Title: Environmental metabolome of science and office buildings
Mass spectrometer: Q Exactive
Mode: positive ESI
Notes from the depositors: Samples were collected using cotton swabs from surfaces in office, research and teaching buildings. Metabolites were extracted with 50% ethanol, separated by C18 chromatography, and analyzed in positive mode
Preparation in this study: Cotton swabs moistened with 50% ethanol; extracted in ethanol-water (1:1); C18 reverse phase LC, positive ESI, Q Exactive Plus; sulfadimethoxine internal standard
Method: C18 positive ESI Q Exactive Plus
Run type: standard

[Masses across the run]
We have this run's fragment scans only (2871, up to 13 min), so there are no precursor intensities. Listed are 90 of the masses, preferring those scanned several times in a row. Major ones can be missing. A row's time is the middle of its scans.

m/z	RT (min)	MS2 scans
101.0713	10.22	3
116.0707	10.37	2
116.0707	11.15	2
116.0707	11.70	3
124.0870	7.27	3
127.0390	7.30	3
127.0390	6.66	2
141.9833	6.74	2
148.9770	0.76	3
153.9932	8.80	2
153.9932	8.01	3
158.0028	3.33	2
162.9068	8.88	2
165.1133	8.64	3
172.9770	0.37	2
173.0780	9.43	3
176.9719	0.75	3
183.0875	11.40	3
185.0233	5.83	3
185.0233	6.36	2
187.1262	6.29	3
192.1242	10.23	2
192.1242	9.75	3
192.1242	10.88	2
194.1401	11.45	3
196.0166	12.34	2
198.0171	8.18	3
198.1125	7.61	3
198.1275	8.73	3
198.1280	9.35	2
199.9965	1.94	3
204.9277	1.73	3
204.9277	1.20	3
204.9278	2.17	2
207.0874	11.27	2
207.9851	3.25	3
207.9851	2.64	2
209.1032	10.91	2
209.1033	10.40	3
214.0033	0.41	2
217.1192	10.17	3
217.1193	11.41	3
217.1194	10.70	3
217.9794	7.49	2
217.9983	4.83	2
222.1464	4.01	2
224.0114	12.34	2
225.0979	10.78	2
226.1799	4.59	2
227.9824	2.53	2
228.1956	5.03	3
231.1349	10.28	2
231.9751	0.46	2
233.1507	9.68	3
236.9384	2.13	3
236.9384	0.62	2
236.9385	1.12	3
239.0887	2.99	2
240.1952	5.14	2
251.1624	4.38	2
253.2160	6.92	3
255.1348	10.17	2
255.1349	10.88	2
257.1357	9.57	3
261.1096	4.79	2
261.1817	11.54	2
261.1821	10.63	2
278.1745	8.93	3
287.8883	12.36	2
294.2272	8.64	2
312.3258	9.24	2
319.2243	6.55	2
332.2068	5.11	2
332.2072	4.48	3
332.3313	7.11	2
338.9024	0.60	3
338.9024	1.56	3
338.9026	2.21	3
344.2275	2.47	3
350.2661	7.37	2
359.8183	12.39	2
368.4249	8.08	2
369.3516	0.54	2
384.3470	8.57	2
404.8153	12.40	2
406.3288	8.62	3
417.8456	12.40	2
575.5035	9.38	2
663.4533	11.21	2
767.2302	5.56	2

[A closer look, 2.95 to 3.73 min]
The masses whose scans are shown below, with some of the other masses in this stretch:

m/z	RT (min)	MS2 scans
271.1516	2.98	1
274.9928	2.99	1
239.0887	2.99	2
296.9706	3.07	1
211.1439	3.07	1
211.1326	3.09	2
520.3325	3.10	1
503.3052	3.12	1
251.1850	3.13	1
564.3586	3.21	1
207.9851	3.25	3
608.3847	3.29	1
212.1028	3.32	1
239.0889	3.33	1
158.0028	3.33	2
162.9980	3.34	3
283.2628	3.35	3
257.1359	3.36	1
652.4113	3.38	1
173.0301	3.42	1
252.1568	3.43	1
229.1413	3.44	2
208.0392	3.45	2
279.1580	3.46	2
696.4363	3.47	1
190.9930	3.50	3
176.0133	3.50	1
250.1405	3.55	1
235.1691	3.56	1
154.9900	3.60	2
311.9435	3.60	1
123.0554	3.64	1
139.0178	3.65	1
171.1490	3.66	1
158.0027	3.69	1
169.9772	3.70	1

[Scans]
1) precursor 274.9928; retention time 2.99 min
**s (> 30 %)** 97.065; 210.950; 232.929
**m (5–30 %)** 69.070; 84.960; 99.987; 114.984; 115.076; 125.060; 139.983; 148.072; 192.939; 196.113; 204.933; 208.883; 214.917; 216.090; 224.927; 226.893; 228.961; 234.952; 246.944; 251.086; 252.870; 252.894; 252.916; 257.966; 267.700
Reads as inorganic or metal-containing ion. Estimated probability 0.80.

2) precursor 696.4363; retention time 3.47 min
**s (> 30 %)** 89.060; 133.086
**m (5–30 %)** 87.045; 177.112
Likely HO-PEG15-OH, OCCOCCOCCOCCOCCOCCOCCOCCOCCOCCOCCOCCOCCOCCOCCO (C30H62O16, [M+NH4]+). Estimated probability 0.89. Class: Organooxygen compounds.
Peak assignments: 87.045: C4H7O2+ | 89.060: C4H9O2+ from *CCOCCO | 133.086: C6H13O3+ from *CCOCCOCCO | 177.112: C8H17O4+ from *CCOCCOCCOCCO
Ranked candidates for C30H62O16 [M+NH4]+: HO-PEG15-OH, OCCOCCOCCOCCOCCOCCOCCOCCOCCOCCOCCOCCOCCOCCOCCO, p=89% | other, p=11%

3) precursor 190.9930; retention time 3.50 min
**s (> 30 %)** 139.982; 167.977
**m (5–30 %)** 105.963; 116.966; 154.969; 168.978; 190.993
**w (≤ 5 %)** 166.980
Reads as inorganic or metal-containing ion. Estimated probability 0.80.

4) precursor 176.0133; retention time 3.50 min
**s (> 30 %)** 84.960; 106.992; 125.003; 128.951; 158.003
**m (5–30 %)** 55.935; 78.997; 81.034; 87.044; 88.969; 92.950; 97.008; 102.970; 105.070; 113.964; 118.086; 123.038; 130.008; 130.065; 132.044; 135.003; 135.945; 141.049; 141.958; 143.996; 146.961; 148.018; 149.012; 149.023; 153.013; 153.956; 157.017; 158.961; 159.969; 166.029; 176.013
Reads as calcium adduct ion (CaC6H6N3O+). This scan alone may not settle the call. Estimated probability 0.81.

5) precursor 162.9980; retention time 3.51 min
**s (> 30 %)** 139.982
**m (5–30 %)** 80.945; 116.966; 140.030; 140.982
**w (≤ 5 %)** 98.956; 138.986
Reads as inorganic or metal-containing ion. Estimated probability 0.80.

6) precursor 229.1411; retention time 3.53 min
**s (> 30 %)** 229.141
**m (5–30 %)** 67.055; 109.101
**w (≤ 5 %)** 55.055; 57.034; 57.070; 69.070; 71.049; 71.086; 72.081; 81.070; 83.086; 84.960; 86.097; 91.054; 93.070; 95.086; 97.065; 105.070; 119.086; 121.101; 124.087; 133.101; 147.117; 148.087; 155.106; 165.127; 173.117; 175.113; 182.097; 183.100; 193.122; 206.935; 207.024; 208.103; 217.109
Ion formula probably C10H22NaO4+. The call may need more than this one scan. Estimated probability 0.73.
Peak assignments: 55.055: C4H7+ | 57.034: C3H5O+ | 57.070: C4H9+ | 67.055: C5H7+ | 69.070: C5H9+ | 71.049: C4H7O+ | 71.086: C5H11+ | 81.070: C6H9+ | 83.086: C6H11+ | 91.054: C7H7+ | 93.070: C7H9+ | 95.086: C7H11+ | 97.065: C6H9O+ | 105.070: C8H9+ | 109.101: C8H13+ | 119.086: C9H11+ | 121.101: C9H13+ | 133.101: C10H13+ | 155.106: C9H15O2+ | 173.117: C9H17O3+ | 183.100: C8H16NaO3+ (C2H6O lost) | 229.141: C10H22NaO4+ (precursor)

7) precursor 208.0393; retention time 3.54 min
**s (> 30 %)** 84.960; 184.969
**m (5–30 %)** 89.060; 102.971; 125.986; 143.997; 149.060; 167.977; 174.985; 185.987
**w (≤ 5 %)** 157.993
Reads as calcium adduct ion (CaC7H10N3O2+). Estimated probability 0.66.

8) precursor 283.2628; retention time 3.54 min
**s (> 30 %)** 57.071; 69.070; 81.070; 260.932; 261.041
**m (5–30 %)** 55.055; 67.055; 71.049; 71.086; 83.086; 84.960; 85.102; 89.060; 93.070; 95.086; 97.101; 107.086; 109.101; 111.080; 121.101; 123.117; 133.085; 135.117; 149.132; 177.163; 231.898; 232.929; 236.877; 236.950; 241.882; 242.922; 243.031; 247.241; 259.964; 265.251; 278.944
Ion formula C18H35O2+; adduct and structure open. Estimated probability 1.00.
Peak assignments: 55.055: C4H7+ | 57.071: C4H9+ | 67.055: C5H7+ | 69.070: C5H9+ | 71.049: C4H7O+ | 71.086: C5H11+ | 81.070: C6H9+ | 83.086: C6H11+ | 85.102: C6H13+ | 93.070: C7H9+ | 95.086: C7H11+ | 97.101: C7H13+ | 107.086: C8H11+ | 109.101: C8H13+ | 111.080: C7H11O+ | 121.101: C9H13+ | 123.117: C9H15+ | 135.117: C10H15+ | 149.132: C11H17+

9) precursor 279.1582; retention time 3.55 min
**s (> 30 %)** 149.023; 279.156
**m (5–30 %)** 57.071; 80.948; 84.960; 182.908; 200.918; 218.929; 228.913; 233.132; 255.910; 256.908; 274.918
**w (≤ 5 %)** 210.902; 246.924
Tentatively Dibutyl phthalate, CCCCOC(=O)c1ccccc1C(=O)OCCCC or a related isomer (C16H22O4, [M+H]+). Estimated probability 0.58. Class: Benzene and substituted derivatives. This scan alone may not settle the call.
Peak assignments: 57.071: C4H9+ | 149.023: C8H5O3+ | 279.156: C16H23O4+ (precursor)

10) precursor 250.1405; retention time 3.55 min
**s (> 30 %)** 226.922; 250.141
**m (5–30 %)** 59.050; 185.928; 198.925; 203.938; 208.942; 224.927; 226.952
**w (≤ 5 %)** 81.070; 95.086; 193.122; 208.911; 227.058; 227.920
Low-mass fragments fit 95.086 C7H11+, 81.070 C6H9+, 59.050 C3H7O+. Formula: undetermined. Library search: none.

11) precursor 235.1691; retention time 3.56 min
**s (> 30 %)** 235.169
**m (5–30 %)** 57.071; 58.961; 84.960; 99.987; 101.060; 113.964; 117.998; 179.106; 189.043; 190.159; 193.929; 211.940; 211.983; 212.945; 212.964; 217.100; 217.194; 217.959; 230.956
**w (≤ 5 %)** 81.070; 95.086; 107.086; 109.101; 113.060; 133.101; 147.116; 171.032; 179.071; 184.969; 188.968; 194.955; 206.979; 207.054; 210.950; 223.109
Ion formula probably C15H23O2+.

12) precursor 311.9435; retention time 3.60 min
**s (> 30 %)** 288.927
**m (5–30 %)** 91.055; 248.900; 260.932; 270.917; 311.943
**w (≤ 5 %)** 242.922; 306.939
Reads as inorganic or metal-containing ion. Estimated probability 0.80.

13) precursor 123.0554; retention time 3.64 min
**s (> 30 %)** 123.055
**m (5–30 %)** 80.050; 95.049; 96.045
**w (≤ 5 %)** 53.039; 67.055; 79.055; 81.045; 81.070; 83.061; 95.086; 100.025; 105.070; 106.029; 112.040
Ion formula C6H7N2O+; adduct and structure open. Estimated probability 1.00. Class: Pyridines and derivatives.
Peak assignments: 53.039: C4H5+ (C2H2N2O lost) | 67.055: C5H7+ (CN2O lost) | 80.050: C5H6N+ (HNCO lost) | 81.045: C4H5N2+ (C2H2O lost) | 96.045: C5H6NO+ (HCN lost) | 106.029: C6H4NO+ (NH3 lost) | 123.055: C6H7N2O+ (precursor)

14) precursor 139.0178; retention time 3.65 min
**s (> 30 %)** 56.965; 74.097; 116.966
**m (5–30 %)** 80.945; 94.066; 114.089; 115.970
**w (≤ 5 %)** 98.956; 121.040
Formula: undetermined. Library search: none.

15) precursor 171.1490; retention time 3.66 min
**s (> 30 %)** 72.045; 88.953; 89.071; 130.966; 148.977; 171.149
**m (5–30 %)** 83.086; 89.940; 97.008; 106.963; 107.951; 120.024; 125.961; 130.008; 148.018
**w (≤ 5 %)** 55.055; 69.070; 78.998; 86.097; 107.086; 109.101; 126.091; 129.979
Tentatively 3-Cyclohexyl-1,1-dimethylurea, CN(C)C(=O)NC1CCCCC1 (C9H18N2O, [M+H]+).

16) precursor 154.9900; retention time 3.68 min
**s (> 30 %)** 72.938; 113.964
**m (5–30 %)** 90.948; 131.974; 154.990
Reads as inorganic or metal-containing ion. Estimated probability 0.80.

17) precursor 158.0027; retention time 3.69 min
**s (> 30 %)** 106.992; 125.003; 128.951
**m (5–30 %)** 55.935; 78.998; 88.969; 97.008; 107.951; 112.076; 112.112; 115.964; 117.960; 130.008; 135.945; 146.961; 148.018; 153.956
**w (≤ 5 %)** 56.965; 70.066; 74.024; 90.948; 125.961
Mass differences fit CO to 130.008. Formula: undetermined. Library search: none.

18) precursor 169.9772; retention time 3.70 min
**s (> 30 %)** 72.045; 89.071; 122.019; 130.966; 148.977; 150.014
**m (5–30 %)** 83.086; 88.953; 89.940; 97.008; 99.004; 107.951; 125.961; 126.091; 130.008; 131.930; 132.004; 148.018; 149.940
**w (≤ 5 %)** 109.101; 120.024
Formula: undetermined. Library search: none.

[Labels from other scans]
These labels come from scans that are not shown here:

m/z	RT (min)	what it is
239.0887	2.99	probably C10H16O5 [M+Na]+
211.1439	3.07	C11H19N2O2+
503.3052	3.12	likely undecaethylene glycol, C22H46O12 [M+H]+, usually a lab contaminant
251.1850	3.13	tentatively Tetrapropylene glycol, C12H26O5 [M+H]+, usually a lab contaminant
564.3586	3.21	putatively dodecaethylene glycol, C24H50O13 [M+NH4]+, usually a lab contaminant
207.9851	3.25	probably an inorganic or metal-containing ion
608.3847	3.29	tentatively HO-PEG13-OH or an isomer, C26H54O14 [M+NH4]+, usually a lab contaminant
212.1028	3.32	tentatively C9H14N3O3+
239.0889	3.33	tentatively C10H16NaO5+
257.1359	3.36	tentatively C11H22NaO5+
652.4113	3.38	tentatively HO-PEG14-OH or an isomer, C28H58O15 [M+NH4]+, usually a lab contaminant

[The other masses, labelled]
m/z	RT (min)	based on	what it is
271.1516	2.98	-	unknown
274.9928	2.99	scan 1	probably an inorganic or metal-containing ion
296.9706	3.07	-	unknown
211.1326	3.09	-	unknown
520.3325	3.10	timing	probably [M+NH4]+ of the molecule that gives 503.3052 (likely undecaethylene glycol), usually a lab contaminant
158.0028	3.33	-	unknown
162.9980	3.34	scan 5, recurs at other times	probably an inorganic or metal-containing ion (perhaps background, or a peak's tail)
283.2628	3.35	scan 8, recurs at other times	C18H35O2+ (perhaps background, or a peak's tail)
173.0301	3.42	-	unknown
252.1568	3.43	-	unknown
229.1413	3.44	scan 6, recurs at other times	tentatively C10H22NaO4+ (perhaps background, or a peak's tail)
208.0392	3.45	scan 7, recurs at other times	probably a calcium adduct ion (perhaps background, or a peak's tail)
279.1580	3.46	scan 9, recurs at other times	tentatively Dibutyl phthalate or an isomer, C16H22O4 [M+H]+, usually a lab contaminant (perhaps background, or a peak's tail)
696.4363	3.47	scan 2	likely HO-PEG15-OH, C30H62O16 [M+NH4]+, usually a lab contaminant
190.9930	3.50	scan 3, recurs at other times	probably an inorganic or metal-containing ion (perhaps background, or a peak's tail)
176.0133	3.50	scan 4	probably a calcium adduct ion
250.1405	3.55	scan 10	unknown
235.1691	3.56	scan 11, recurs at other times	tentatively C15H23O2+ (perhaps background, or a peak's tail)
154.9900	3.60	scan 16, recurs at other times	probably an inorganic or metal-containing ion (perhaps background, or a peak's tail)
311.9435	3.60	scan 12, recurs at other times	probably an inorganic or metal-containing ion (perhaps background, or a peak's tail)
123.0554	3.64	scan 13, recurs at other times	C6H7N2O+ (perhaps background, or a peak's tail)
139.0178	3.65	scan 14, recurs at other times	unknown (perhaps background, or a peak's tail)
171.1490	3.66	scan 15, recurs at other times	tentatively 3-Cyclohexyl-1,1-dimethylurea, C9H18N2O [M+H]+ (perhaps background, or a peak's tail)
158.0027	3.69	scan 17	unknown
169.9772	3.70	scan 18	unknown

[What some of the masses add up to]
- At 3.12 min, 2 masses probably come from one molecule, likely undecaethylene glycol (C22H46O12), usually a lab contaminant: 503.3052 [M+H]+ and 520.3325 [M+NH4]+.